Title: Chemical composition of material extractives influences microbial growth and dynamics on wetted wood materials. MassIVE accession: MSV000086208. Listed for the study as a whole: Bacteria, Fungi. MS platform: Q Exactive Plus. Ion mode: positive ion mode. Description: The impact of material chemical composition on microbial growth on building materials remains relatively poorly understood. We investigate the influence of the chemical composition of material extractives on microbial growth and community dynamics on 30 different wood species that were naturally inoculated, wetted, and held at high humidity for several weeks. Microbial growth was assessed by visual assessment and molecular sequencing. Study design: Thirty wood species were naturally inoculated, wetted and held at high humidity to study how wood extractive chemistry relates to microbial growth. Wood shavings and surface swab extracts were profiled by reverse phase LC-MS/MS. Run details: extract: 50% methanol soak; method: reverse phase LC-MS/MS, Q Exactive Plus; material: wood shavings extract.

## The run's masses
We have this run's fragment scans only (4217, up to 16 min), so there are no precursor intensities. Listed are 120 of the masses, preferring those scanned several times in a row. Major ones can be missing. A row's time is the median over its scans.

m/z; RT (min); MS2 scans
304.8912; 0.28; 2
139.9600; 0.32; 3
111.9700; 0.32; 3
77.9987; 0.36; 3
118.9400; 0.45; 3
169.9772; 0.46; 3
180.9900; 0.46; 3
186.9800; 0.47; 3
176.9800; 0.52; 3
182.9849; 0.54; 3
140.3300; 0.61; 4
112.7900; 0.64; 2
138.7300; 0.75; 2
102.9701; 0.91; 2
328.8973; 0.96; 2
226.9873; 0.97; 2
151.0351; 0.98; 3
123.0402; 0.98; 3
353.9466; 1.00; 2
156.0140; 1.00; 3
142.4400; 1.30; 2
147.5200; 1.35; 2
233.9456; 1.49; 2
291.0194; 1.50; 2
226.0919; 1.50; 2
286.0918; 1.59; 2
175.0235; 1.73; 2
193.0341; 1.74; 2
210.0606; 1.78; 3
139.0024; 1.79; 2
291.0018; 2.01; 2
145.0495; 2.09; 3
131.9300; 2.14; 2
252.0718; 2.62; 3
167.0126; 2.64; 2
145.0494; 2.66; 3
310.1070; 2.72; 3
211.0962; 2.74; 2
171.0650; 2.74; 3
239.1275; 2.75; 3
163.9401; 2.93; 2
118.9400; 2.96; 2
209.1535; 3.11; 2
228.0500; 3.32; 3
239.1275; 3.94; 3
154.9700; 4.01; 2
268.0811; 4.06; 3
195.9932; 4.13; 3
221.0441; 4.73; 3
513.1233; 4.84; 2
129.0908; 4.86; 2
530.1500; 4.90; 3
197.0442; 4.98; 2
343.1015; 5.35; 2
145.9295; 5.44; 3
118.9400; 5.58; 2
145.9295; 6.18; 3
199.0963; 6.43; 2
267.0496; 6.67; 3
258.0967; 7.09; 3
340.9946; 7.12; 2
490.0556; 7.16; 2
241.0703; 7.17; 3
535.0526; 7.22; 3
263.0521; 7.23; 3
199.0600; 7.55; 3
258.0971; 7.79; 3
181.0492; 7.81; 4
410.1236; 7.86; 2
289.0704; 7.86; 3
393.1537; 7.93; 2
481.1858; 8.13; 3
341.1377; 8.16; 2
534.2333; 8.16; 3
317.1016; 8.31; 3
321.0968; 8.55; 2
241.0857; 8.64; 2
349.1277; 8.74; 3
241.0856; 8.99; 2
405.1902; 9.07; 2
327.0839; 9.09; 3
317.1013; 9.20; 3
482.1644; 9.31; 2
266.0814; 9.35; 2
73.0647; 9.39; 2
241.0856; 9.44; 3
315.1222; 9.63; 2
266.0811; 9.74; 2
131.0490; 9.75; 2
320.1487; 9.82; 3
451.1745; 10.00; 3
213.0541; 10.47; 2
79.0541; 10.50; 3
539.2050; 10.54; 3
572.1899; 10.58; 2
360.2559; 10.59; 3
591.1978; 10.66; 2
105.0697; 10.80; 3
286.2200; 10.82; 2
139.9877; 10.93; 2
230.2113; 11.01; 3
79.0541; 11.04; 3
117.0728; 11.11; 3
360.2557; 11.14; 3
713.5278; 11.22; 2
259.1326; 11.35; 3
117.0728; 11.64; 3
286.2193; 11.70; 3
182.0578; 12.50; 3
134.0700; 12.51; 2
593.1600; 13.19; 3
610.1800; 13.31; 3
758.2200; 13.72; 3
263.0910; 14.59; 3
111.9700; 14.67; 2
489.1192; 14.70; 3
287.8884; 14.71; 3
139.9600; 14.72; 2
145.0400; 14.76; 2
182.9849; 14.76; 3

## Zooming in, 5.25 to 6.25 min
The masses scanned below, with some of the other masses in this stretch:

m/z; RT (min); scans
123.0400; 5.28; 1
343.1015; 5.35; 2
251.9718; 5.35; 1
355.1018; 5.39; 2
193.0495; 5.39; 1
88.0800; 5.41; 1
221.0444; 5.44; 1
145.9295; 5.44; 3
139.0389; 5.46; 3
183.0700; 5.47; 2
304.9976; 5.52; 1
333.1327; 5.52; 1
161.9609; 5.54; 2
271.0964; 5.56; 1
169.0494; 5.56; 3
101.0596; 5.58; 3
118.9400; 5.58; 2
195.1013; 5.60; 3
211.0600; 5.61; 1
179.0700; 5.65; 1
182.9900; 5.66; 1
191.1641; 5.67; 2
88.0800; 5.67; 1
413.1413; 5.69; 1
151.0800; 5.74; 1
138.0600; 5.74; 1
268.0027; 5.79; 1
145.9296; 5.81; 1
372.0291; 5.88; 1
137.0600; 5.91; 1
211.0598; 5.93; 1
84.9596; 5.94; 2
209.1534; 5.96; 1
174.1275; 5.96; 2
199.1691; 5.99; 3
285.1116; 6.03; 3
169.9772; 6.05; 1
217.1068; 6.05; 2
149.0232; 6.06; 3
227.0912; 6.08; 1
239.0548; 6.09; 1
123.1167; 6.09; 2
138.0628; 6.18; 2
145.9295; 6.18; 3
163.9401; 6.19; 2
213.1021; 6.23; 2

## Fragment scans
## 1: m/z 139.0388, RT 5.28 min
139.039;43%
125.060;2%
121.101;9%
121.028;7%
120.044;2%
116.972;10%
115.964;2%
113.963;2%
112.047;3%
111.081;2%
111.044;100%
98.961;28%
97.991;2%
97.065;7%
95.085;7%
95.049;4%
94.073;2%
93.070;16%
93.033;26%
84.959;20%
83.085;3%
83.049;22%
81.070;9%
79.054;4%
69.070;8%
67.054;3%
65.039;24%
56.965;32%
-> Composition C7H7O3+; not identified further. (p = 1.00).
Peak formulas, by exact mass: 65.039 C5H5+ (loss of C2H2O3); 83.049 C5H7O+ (loss of C2O2); 93.033 C6H5O+ (loss of CH2O2); 95.049 C6H7O+ (loss of CO2); 111.044 C6H7O2+ (loss of CO); 121.028 C7H5O2+ (loss of H2O); 139.039 C7H7O3+ (precursor)

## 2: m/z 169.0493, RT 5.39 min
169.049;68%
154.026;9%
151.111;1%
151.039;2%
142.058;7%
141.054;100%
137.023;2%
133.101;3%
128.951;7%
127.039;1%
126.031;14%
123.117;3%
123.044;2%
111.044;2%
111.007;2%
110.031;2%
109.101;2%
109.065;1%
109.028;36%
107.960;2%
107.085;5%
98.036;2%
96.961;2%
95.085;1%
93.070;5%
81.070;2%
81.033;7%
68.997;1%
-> Likely formula C8H8O4 ([M+H]+, ion C8H9O4+). (p = 0.82).
Peak formulas, by exact mass: 81.033 C5H5O+ (loss of C3H4O3); 109.028 C6H5O2+ (loss of C2H4O2); 141.054 C7H9O3+ (loss of CO); 169.049 C8H9O4+ (precursor)

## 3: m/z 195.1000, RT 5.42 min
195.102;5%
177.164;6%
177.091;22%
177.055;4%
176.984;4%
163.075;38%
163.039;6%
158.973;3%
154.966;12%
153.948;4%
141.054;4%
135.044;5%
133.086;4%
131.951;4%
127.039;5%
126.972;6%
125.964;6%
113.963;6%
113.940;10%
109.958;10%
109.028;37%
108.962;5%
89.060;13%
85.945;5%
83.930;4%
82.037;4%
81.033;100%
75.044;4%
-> Likely formula C11H14O3 ([M+H]+, ion C11H15O3+). (p = 0.81).
Peak formulas, by exact mass: 75.044 C3H7O2+; 81.033 C5H5O+; 109.028 C6H5O2+ (loss of C5H10O); 127.039 C6H7O3+ (loss of C5H8); 135.044 C8H7O2+ (loss of C3H8O); 141.054 C7H9O3+ (loss of C4H6); 163.075 C10H11O2+ (loss of CH4O); 177.091 C11H13O2+ (loss of H2O); 195.102 C11H15O3+ (precursor)

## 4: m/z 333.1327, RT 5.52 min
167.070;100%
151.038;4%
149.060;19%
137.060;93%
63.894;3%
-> Composition C18H21O6+; not identified further. (p = 1.00).
Peak formulas, by exact mass: 137.060 C8H9O2+; 149.060 C9H9O2+; 167.070 C9H11O3+

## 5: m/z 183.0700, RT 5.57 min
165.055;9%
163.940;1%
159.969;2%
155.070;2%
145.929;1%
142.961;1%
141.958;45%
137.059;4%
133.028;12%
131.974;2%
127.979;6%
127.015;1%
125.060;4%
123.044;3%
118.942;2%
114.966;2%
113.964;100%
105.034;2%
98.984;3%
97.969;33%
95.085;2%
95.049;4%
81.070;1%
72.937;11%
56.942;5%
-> Reads as iron adduct ion (FeC8H17N+). (p = 0.60)

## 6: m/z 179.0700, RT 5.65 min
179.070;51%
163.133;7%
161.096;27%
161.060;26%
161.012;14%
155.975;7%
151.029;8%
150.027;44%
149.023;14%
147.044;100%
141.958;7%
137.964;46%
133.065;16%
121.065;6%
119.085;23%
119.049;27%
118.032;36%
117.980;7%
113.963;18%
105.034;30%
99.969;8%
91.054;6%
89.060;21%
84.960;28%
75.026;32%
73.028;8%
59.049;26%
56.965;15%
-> Likely formula C10H10O3 ([M+H]+, ion C10H11O3+).

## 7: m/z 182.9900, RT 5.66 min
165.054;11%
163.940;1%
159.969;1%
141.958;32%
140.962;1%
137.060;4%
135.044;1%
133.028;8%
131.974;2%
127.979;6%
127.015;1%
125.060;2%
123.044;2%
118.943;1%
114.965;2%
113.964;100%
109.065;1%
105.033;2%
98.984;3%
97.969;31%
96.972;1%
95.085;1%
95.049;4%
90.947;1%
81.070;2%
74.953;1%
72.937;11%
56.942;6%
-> Likely inorganic or metal-containing ion. (p = 0.80)

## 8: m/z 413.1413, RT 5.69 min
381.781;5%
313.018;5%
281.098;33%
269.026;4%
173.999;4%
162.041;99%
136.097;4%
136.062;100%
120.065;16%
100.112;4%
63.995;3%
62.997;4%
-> N6-Threonylcarbamoyladenosine, CC(O)C(NC(=O)Nc1ncnc2c1ncn2C1OC(CO)C(O)C1O)C(=O)O or a close isomer (C15H20N6O8, [M+H]+). (p = 0.93). Likely class: Purine nucleosides.
Peak formulas, by exact mass: 100.112 C6H14N+; 120.065 C4H10NO3+; 281.098 C10H13N6O4+; 313.018 C8H5N6O8+
Candidates for C15H20N6O8 [M+H]+, with the chance of each: N6-Threonylcarbamoyladenosine, CC(O)C(NC(=O)Nc1ncnc2c1ncn2C1OC(CO)C(O)C1O)C(=O)O, p=0.38; something else, p=0.62

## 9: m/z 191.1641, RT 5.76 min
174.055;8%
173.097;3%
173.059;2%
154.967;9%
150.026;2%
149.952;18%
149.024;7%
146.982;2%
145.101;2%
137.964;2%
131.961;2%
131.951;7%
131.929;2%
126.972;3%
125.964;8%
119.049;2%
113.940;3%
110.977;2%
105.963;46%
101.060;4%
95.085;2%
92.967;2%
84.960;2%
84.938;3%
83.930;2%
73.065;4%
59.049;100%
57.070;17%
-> Likely formula C10H22O3 ([M+H]+, ion C10H23O3+). (p = 0.82). Likely class: Organooxygen compounds.
Peak formulas, by exact mass: 57.070 C4H9+; 59.049 C3H7O+
Candidates for C10H22O3 [M+H]+, with the chance of each: 1-(1-butoxypropan-2-yloxy)propan-2-ol, CCCCOCC(C)OCC(C)O, p=0.18; 2-(2-butoxypropoxy)propan-1-ol, CCCCOC(C)COC(C)CO, p=0.05; something else, p=0.77

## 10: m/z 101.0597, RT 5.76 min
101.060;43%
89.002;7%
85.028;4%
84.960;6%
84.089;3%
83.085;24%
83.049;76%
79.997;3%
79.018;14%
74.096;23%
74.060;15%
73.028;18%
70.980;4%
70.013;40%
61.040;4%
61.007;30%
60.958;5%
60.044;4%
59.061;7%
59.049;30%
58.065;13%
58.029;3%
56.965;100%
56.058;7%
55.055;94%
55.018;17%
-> Likely formula C5H8O2 ([M+H]+, ion C5H9O2+).

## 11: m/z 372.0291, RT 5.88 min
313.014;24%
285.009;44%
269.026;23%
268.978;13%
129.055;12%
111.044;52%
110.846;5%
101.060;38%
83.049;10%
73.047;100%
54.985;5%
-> Likely siloxane background ion. (p = 0.95)

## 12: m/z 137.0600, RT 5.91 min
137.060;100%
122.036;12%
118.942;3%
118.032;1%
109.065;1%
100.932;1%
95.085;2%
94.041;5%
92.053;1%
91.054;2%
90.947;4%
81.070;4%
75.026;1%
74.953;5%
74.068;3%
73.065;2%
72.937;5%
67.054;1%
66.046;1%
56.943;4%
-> Best ion formula, uncertain: C8H9O2+.

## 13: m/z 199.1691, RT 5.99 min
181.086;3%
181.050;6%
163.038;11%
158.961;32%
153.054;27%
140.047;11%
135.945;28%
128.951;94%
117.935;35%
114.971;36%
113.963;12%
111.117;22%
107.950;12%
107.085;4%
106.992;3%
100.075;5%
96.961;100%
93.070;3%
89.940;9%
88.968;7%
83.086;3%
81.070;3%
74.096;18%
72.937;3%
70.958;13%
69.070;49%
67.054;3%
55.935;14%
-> Best ion formula, uncertain: C12H23O2+. Some main peaks are unassigned, so the spectrum may be mixed.

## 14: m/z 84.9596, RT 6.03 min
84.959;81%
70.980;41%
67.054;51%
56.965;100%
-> Likely inorganic or metal-containing ion. (p = 0.80)

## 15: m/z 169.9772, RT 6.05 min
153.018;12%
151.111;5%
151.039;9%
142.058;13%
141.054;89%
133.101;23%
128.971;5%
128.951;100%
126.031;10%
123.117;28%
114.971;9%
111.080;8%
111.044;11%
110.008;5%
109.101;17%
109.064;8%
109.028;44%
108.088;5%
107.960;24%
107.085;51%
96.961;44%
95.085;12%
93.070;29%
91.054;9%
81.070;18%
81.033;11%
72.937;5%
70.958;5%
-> Reads as iron adduct ion (FeC4H6N2O2+). This scan alone may not settle the call. (p = 0.88)

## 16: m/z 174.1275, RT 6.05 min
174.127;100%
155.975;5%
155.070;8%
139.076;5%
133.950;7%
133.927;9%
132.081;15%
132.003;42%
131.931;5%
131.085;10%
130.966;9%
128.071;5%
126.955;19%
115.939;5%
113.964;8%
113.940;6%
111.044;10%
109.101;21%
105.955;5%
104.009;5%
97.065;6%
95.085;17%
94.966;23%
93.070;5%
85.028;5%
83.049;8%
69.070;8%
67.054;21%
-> Best ion formula, uncertain: C12H16N+. This scan alone may not settle the call.

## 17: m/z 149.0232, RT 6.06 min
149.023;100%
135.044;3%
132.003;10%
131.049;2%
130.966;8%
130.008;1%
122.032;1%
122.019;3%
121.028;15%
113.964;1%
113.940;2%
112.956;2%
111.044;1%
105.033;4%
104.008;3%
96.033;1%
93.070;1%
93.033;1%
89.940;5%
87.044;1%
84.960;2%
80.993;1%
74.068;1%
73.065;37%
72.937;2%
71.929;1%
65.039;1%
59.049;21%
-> Best ion formula, uncertain: C8H5O3+. May be an in-source fragment.

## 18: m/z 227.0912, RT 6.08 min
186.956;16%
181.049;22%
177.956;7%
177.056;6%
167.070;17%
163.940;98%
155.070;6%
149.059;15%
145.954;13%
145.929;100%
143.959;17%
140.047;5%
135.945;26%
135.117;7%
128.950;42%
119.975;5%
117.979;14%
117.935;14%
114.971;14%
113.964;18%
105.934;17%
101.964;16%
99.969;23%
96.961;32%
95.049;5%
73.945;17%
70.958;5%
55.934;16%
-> Likely formula C11H14O5 ([M+H]+, ion C11H15O5+). Some main peaks are unassigned, so the spectrum may be mixed.

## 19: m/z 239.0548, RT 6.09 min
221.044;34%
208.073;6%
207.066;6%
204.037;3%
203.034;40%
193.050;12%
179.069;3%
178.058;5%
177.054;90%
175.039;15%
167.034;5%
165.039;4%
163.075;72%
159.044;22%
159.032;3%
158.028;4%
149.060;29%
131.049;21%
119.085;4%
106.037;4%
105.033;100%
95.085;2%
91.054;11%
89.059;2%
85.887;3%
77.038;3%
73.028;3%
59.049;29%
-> Likely formula C11H10O6 ([M+H]+, ion C11H11O6+). (p = 0.96).
Peak formulas, by exact mass: 59.049 C3H7O+; 91.054 C7H7+; 105.033 C7H5O+; 131.049 C9H7O+; 149.060 C9H9O2+ (loss of C2H2O4); 159.044 C10H7O2+ (loss of CH4O4); 167.034 C8H7O4+ (loss of C3H4O2); 175.039 C10H7O3+ (loss of CH2O2 + H2O); 177.054 C10H9O3+ (loss of CH2O3); 193.050 C10H9O4+ (loss of CH2O2); 203.034 C11H7O4+ (loss of 2 H2O); 221.044 C11H9O5+ (loss of H2O)

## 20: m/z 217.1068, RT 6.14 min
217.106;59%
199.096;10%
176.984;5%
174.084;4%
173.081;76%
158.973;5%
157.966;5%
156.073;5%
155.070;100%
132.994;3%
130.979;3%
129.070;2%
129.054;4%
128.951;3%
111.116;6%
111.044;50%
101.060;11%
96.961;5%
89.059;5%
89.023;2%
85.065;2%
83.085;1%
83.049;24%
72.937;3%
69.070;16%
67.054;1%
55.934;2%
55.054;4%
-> [M+H]+ of C10H16O5; best candidate, uncertain: Lactone G (AA-DEG), O=C1CCCCC(=O)OCCOCCO1. (p = 0.66).
Peak formulas, by exact mass: 55.054 C4H7+; 69.070 C5H9+; 83.049 C5H7O+; 89.059 C4H9O2+; 101.060 C5H9O2+; 111.044 C6H7O2+; 111.116 C8H15+; 155.070 C8H11O3+ (loss of C2H6O2); 173.081 C8H13O4+ (loss of C2H4O); 199.096 C10H15O4+ (loss of H2O); 217.106 C10H17O5+ (precursor)
Candidates, with the chance of each: Lactone G (AA-DEG), O=C1CCCCC(=O)OCCOCCO1 as [M+H]+, p=0.66; bis(2-hydroxyethyl) hexanedioate, O=C(CCCCC(=O)OCCO)OCCO as [M+H-H2O]+, p=0.07; 6-[2-(2-hydroxyethoxy)ethoxy]-6-oxohexanoic acid, O=C(O)CCCCC(=O)OCCOCCO as [M+H-H2O]+, p=0.06; something else, p=0.21

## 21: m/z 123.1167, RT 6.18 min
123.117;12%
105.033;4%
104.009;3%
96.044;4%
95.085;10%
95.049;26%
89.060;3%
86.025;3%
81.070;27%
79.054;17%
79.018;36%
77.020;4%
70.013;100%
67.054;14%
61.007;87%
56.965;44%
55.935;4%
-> Best ion formula, uncertain: C9H15+. This spectrum alone may not be enough to confirm it.

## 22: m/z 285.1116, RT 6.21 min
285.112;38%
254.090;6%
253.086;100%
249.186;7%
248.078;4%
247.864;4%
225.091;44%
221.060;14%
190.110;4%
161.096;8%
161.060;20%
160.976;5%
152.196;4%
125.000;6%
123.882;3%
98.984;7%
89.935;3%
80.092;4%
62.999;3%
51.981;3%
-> Composition C17H17O4+; not identified further. (p = 1.00).
Peak formulas, by exact mass: 161.060 C10H9O2+; 161.096 C11H13O+; 221.060 C15H9O2+; 225.091 C15H13O2+ (loss of C2H4O2); 253.086 C16H13O3+ (loss of CH4O); 285.112 C17H17O4+ (precursor)

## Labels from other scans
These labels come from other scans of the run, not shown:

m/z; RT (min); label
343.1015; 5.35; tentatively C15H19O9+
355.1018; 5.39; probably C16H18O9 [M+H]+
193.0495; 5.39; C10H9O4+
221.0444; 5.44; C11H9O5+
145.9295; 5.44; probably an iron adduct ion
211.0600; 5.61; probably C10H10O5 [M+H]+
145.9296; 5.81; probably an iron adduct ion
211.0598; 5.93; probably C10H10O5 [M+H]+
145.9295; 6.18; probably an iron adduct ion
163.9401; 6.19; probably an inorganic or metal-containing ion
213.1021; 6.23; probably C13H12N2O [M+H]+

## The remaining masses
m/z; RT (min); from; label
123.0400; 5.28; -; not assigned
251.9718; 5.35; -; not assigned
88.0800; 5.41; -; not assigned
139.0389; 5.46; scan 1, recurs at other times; C7H7O3+ (perhaps background, or a peak's tail)
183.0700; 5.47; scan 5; probably an iron adduct ion
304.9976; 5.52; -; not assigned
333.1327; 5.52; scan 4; C18H21O6+
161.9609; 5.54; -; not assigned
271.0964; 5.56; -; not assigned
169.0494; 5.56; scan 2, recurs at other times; probably C8H8O4 [M+H]+ (perhaps background, or a peak's tail)
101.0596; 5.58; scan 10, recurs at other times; probably C5H8O2 [M+H]+ (perhaps background, or a peak's tail)
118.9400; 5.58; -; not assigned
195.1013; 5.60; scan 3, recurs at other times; probably C11H14O3 [M+H]+ (perhaps background, or a peak's tail)
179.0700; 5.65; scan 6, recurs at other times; probably C10H10O3 [M+H]+ (perhaps background, or a peak's tail)
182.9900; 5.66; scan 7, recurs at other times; probably an inorganic or metal-containing ion (perhaps background, or a peak's tail)
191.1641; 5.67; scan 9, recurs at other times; probably C10H22O3 [M+H]+ (perhaps background, or a peak's tail)
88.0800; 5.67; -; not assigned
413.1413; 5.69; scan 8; N6-Threonylcarbamoyladenosine or an isomer, C15H20N6O8 [M+H]+
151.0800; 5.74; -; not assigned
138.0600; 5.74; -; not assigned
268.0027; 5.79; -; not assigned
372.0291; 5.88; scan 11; probably a siloxane background ion
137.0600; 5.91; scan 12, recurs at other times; tentatively C8H9O2+ (perhaps background, or a peak's tail)
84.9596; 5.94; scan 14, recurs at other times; probably an inorganic or metal-containing ion (perhaps background, or a peak's tail)
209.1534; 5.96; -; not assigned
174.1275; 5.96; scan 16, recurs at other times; tentatively C12H16N+ (perhaps background, or a peak's tail)
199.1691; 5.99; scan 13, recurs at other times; tentatively C12H23O2+ (the spectrum may be mixed) (perhaps background, or a peak's tail)
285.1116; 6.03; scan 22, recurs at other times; C17H17O4+ (perhaps background, or a peak's tail)
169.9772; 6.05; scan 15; probably an iron adduct ion
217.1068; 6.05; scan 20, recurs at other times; tentatively Lactone G (AA-DEG), C10H16O5 [M+H]+, usually a lab contaminant (perhaps background, or a peak's tail)
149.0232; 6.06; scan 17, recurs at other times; tentatively C8H5O3+ (perhaps background, or a peak's tail)
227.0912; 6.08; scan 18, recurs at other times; probably C11H14O5 [M+H]+ (the spectrum may be mixed) (perhaps background, or a peak's tail)
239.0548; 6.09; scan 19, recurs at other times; probably C11H10O6 [M+H]+ (perhaps background, or a peak's tail)
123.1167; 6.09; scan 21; tentatively C9H15+
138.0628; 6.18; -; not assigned